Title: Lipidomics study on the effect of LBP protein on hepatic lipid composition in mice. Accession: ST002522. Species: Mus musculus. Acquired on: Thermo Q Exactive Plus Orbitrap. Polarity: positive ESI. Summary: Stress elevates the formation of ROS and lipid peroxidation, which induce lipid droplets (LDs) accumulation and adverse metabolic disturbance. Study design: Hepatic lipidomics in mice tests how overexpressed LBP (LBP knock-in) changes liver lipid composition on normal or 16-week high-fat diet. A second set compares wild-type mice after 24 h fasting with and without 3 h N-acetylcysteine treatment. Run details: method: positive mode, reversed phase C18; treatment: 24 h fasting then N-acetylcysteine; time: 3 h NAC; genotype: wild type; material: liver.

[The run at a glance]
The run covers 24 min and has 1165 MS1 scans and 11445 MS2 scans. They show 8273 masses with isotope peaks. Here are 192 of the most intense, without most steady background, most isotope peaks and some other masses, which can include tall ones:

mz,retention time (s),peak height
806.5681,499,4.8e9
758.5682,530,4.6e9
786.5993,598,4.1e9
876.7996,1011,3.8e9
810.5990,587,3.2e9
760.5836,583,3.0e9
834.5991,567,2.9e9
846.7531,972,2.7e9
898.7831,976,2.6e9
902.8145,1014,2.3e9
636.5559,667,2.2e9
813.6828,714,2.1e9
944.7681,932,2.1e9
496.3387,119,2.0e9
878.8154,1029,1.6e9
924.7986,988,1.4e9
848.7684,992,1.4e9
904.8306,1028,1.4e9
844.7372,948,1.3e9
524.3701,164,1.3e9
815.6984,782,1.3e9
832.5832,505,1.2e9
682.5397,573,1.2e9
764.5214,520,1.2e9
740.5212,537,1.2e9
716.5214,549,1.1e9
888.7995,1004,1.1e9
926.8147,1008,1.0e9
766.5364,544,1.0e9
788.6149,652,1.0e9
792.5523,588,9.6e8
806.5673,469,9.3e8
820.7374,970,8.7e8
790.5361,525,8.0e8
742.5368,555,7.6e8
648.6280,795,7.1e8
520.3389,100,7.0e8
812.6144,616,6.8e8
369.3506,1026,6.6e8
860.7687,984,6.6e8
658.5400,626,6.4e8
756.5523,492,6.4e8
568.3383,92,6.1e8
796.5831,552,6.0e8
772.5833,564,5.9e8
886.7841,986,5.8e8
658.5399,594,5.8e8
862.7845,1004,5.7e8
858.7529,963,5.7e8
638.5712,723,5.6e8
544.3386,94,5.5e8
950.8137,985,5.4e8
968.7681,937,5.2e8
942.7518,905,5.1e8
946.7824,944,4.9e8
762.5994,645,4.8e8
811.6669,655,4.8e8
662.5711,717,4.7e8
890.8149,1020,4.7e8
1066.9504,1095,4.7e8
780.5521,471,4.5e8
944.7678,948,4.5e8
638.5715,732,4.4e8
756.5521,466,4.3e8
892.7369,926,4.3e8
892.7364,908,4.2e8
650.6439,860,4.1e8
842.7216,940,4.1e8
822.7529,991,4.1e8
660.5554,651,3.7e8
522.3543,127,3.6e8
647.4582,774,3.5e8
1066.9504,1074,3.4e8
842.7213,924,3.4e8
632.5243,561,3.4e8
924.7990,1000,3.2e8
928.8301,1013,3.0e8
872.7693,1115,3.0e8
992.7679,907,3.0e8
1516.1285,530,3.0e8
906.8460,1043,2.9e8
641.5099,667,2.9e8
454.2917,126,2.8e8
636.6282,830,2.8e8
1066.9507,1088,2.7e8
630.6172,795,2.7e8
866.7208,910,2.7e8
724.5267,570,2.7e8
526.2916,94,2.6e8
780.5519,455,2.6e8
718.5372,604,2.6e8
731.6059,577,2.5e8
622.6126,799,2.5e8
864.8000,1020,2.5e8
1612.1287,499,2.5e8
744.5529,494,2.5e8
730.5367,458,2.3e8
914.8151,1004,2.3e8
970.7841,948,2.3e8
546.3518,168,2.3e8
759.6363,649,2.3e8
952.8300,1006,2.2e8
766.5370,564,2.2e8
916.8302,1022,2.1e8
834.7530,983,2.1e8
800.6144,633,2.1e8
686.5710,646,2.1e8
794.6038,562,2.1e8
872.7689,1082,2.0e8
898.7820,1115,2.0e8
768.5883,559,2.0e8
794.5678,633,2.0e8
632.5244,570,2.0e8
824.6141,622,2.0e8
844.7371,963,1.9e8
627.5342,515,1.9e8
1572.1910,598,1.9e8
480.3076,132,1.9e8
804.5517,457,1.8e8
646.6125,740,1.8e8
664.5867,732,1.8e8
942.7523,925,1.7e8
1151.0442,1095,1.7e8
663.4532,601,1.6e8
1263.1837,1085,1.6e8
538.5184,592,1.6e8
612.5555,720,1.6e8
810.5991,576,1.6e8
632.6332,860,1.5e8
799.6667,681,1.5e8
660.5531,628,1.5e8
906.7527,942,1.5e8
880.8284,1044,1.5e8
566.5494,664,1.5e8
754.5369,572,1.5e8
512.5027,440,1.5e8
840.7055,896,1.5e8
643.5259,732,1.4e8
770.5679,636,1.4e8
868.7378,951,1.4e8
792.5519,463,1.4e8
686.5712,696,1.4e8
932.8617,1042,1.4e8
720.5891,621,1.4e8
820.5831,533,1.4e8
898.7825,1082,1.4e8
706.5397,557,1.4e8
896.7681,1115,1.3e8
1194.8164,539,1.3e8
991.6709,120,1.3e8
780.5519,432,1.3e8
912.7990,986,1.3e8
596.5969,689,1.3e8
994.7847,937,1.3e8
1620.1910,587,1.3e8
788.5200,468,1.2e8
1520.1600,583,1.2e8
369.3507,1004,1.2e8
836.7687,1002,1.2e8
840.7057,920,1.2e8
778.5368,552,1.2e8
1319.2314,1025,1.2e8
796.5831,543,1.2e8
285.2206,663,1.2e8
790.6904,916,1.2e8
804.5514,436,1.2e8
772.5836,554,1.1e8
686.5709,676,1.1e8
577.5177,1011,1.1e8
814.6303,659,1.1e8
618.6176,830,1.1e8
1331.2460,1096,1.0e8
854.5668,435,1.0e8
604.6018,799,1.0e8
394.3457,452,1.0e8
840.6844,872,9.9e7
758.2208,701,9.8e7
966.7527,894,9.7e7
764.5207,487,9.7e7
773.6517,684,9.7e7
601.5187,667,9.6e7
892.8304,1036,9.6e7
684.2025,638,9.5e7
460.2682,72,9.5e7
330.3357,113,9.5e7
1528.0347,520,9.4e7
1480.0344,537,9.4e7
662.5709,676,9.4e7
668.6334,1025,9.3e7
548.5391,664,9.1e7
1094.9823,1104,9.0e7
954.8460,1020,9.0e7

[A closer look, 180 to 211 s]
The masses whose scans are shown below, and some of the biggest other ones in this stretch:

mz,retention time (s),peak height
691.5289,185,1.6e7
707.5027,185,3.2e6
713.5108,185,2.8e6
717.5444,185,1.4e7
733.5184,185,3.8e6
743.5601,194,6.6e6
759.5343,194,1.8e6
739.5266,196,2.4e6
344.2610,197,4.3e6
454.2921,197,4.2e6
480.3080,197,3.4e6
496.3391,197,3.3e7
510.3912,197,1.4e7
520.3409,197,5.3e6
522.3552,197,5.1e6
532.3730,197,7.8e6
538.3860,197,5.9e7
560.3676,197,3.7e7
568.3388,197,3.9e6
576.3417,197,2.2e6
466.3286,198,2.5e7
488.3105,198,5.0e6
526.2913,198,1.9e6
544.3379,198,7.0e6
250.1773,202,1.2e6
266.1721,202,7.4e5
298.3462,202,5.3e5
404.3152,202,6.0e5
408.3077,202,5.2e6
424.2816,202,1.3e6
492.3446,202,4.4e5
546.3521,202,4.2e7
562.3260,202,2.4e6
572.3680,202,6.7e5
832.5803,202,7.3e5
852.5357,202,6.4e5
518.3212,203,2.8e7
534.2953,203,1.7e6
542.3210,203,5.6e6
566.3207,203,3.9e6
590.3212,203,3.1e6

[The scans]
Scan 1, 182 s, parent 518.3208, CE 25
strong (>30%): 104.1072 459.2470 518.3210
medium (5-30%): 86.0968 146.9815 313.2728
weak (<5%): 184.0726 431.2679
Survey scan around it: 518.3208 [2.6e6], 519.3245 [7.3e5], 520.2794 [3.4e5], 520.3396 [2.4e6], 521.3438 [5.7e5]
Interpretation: [M+Na]+ of LPC 16:0, C24H50NO7P; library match, given at the level the spectrum supports.

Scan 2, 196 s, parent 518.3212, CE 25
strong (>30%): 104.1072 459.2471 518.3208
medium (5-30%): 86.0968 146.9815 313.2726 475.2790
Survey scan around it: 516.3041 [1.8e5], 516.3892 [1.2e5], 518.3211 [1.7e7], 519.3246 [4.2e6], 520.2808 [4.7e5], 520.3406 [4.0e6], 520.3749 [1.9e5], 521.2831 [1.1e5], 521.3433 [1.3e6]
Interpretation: Neutral losses: C3H9N (trimethylamine) to 459.2471. Characteristic ions: 104.1072 choline. Lipid LPC 16:0 (C24H50NO7P, [M+Na]+), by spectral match.

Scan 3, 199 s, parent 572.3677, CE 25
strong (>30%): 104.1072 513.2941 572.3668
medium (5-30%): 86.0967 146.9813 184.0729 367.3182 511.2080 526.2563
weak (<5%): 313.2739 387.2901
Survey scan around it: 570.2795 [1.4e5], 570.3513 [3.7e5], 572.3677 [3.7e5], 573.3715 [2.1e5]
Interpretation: Peaks explained: 513.2941 C25H47NaO7P+, 146.9813 C2H5NaO4P+, 104.1072 C5H14NO+, 86.0967 C5H12N+. C28H56NNaO7P+; most likely C28H56NO7P as [M+Na]+. No structure assigned. Class: Glycerophospholipids.

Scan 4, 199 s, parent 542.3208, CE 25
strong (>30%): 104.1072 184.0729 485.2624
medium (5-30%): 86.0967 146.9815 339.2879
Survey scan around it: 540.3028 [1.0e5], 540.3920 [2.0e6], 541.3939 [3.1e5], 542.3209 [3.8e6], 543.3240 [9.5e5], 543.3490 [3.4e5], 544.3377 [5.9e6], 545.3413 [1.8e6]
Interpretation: Assigned product ions: 184.0729 C5H15NO4P+, 104.1072 C5H14NO+, 86.0967 C5H12N+. Probably LPC 20:5, C28H48NO7P, as [M+H]+.

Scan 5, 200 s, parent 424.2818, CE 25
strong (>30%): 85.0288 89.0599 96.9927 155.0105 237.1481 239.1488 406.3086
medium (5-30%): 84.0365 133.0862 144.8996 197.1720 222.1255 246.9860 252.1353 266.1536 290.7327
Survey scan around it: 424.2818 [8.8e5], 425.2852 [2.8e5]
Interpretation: Formula candidates: C20H43NO6P+ 0.61. The first would be C20H42NO6P as [M+H]+. If C20H43NO6P+: fragments: 155.0105 C3H8O5P+, 96.9927 C4HO3+, 89.0599 C4H9O2+, 85.0288 C4H5O2+.

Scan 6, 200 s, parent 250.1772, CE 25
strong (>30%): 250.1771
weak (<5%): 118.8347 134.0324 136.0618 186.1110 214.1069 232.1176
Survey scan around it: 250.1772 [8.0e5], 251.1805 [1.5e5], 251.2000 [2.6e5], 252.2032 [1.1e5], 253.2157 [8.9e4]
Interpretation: The ion is C13H25NNaO2+. This ion alone may not settle the call.

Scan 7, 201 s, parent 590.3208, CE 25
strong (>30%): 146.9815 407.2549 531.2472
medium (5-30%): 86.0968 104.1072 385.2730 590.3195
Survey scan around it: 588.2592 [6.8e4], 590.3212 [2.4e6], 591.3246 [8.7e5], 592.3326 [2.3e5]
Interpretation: Tentatively the lipid LPC 22:6 (C30H50NO7P, [M+Na]+).

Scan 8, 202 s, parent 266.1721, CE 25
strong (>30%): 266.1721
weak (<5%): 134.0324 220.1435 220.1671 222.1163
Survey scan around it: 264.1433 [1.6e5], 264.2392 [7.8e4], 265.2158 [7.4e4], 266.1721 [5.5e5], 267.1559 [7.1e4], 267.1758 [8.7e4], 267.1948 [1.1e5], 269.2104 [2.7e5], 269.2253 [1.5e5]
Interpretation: Mass differences fit CH2O2 to 220.1671. Ion formula probably C13H25NNaO3+.

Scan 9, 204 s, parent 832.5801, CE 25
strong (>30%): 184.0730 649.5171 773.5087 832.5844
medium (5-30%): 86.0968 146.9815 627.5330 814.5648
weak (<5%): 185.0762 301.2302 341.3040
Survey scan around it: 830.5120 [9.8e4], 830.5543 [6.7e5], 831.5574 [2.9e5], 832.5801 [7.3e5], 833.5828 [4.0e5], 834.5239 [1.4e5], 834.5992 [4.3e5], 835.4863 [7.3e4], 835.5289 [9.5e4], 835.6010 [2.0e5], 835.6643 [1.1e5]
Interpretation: Mass differences fit C3H9N to 773.5087. Assigned product ions: 773.5087 C43H75NaO8P+, 146.9815 C2H5NaO4P+. Ion formula probably C46H84NNaO8P+. Class: Glycerophospholipids.

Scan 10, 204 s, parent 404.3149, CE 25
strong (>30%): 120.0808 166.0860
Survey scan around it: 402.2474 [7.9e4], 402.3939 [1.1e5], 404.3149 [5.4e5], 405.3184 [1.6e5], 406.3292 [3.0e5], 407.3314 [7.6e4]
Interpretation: Characteristic ions: 120.0808 phenylalanine immonium. C25H41NO3, seen as [M+H]+. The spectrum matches Phe-C16:0, CCCCCCCCCCCCCCCC(=O)NC(Cc1ccccc1)C(=O)O (MSI level 2). Alternative with the same formula: FA 16:0 amide of phenylalanine.

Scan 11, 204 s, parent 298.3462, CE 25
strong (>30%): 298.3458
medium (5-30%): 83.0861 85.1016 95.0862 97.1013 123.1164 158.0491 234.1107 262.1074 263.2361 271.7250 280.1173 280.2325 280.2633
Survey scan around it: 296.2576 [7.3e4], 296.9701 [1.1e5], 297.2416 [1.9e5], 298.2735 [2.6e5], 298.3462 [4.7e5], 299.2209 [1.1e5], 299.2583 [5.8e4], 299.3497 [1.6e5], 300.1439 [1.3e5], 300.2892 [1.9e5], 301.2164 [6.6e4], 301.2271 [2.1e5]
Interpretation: Ion formula probably C20H44N+. This scan alone may not settle the call.

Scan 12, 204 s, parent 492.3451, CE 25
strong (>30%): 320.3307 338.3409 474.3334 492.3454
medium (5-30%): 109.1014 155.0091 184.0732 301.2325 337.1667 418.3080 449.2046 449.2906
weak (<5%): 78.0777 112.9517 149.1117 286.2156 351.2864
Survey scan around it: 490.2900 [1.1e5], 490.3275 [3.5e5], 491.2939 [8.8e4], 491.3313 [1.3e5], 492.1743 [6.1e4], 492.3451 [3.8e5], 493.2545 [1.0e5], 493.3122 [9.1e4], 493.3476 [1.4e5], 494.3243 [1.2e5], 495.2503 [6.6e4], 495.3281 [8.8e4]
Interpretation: Fragments: 338.3409 C22H44NO+, 320.3307 C22H42N+. Probably LPE O-20:2, C25H50NO6P, as [M+H]+.

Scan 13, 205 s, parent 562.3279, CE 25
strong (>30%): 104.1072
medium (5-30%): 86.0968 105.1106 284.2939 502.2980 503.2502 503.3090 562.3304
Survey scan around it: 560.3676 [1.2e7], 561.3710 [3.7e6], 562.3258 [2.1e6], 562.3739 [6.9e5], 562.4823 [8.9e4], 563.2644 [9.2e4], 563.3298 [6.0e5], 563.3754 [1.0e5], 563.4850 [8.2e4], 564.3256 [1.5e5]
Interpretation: Fragments with one fitting formula: 104.1072 C5H14NO+, 86.0968 C5H12N+. Possible markers: 104.1072 (choline).

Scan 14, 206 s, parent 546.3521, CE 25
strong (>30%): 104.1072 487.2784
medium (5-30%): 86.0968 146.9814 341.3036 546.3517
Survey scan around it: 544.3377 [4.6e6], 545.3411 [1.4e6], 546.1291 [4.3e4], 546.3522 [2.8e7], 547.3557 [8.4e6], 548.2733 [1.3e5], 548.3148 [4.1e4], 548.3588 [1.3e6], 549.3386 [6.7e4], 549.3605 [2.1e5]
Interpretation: Lipid LPC 18:0 (C26H54NO7P, [M+Na]+), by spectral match. Branching and the place of the chain on the backbone are not determined.

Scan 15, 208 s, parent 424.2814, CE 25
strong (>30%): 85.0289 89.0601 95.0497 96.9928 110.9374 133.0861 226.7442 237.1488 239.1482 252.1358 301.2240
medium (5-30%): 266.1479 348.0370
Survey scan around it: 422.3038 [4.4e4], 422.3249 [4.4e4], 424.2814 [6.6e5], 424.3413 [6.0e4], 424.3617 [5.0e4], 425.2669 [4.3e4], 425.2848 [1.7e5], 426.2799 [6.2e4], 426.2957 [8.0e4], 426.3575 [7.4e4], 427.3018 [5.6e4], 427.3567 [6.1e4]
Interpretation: Fragments with one fitting formula: 133.0861 C6H13O3+, 95.0497 C6H7O+, 89.0601 C4H9O2+, 85.0289 C4H5O2+. Possible markers: 133.0861 (polyethylene glycol unit), 89.0601 (polyethylene glycol unit).

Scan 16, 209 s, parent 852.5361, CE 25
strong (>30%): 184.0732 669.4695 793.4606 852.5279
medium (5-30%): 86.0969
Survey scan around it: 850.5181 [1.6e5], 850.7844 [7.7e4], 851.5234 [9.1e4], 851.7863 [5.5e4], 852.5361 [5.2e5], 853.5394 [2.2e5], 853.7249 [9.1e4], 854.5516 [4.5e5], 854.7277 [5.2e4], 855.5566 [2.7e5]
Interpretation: Ion formula probably C46H79NO11P+. This ion alone may not settle the call.

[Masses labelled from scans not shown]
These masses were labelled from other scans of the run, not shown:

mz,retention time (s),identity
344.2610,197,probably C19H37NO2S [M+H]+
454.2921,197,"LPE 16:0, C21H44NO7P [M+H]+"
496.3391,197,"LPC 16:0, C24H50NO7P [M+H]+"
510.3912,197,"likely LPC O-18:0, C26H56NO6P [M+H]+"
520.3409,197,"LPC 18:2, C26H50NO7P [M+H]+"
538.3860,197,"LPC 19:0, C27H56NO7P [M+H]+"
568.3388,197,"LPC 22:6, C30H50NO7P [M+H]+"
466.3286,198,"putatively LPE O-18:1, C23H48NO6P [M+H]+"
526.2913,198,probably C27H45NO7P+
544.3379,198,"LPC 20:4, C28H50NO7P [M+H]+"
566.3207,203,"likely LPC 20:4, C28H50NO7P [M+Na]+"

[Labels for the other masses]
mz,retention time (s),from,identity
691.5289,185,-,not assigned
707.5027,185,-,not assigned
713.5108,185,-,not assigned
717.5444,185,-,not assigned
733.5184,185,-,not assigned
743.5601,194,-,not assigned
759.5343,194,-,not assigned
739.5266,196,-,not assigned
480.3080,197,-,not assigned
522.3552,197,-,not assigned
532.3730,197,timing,probably [M+Na]+ of the molecule that gives 510.3912 (likely LPC O-18:0)
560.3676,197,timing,probably [M+Na]+ of the molecule that gives 538.3860 (LPC 19:0)
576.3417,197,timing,probably [M+K]+ of the molecule that gives 538.3860 (LPC 19:0)
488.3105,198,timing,probably [M+Na]+ of the molecule that gives 466.3286 (putatively LPE O-18:1)
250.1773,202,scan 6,probably C13H25NNaO2+
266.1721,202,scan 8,tentatively C13H25NNaO3+
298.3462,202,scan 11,tentatively C20H44N+
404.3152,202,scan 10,"putatively Phe-C16:0 or an isomer, C25H41NO3 [M+H]+"
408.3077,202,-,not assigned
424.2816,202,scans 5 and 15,not assigned
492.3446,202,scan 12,"likely LPE O-20:2, C25H50NO6P [M+H]+"
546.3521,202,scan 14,"putatively LPC 18:0, C26H54NO7P [M+Na]+"
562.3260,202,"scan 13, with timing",probably [M+K]+ of the molecule that gives 546.3521 (putatively LPC 18:0)
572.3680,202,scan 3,probably C28H56NO7P [M+Na]+
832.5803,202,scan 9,tentatively C46H84NNaO8P+
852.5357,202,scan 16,tentatively C46H79NO11P+
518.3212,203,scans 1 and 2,"putatively LPC 16:0, C24H50NO7P [M+Na]+"
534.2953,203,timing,probably [M+K]+ of the molecule that gives 518.3212 (putatively LPC 16:0)
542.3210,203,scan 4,"likely LPC 20:5, C28H48NO7P [M+H]+"
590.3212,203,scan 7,"tentatively LPC 22:6, C30H50NO7P [M+Na]+"

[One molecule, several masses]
- At 197 s, 3 masses probably come from one molecule, LPC 19:0 (C27H56NO7P): 538.3860 [M+H]+, 560.3676 [M+Na]+ and 576.3417 [M+K]+.
- At 197 s, 2 masses probably come from one molecule, likely LPC O-18:0 (C26H56NO6P): 510.3912 [M+H]+ and 532.3730 [M+Na]+.
- At 198 s, 2 masses probably come from one molecule, putatively LPE O-18:1 (C23H48NO6P): 466.3286 [M+H]+ and 488.3105 [M+Na]+.
- At 202 s, 2 masses probably come from one molecule, putatively LPC 18:0 (C26H54NO7P): 546.3521 [M+Na]+ and 562.3260 [M+K]+.
- At 203 s, 2 masses probably come from one molecule, putatively LPC 16:0 (C24H50NO7P): 518.3212 [M+Na]+ and 534.2953 [M+K]+.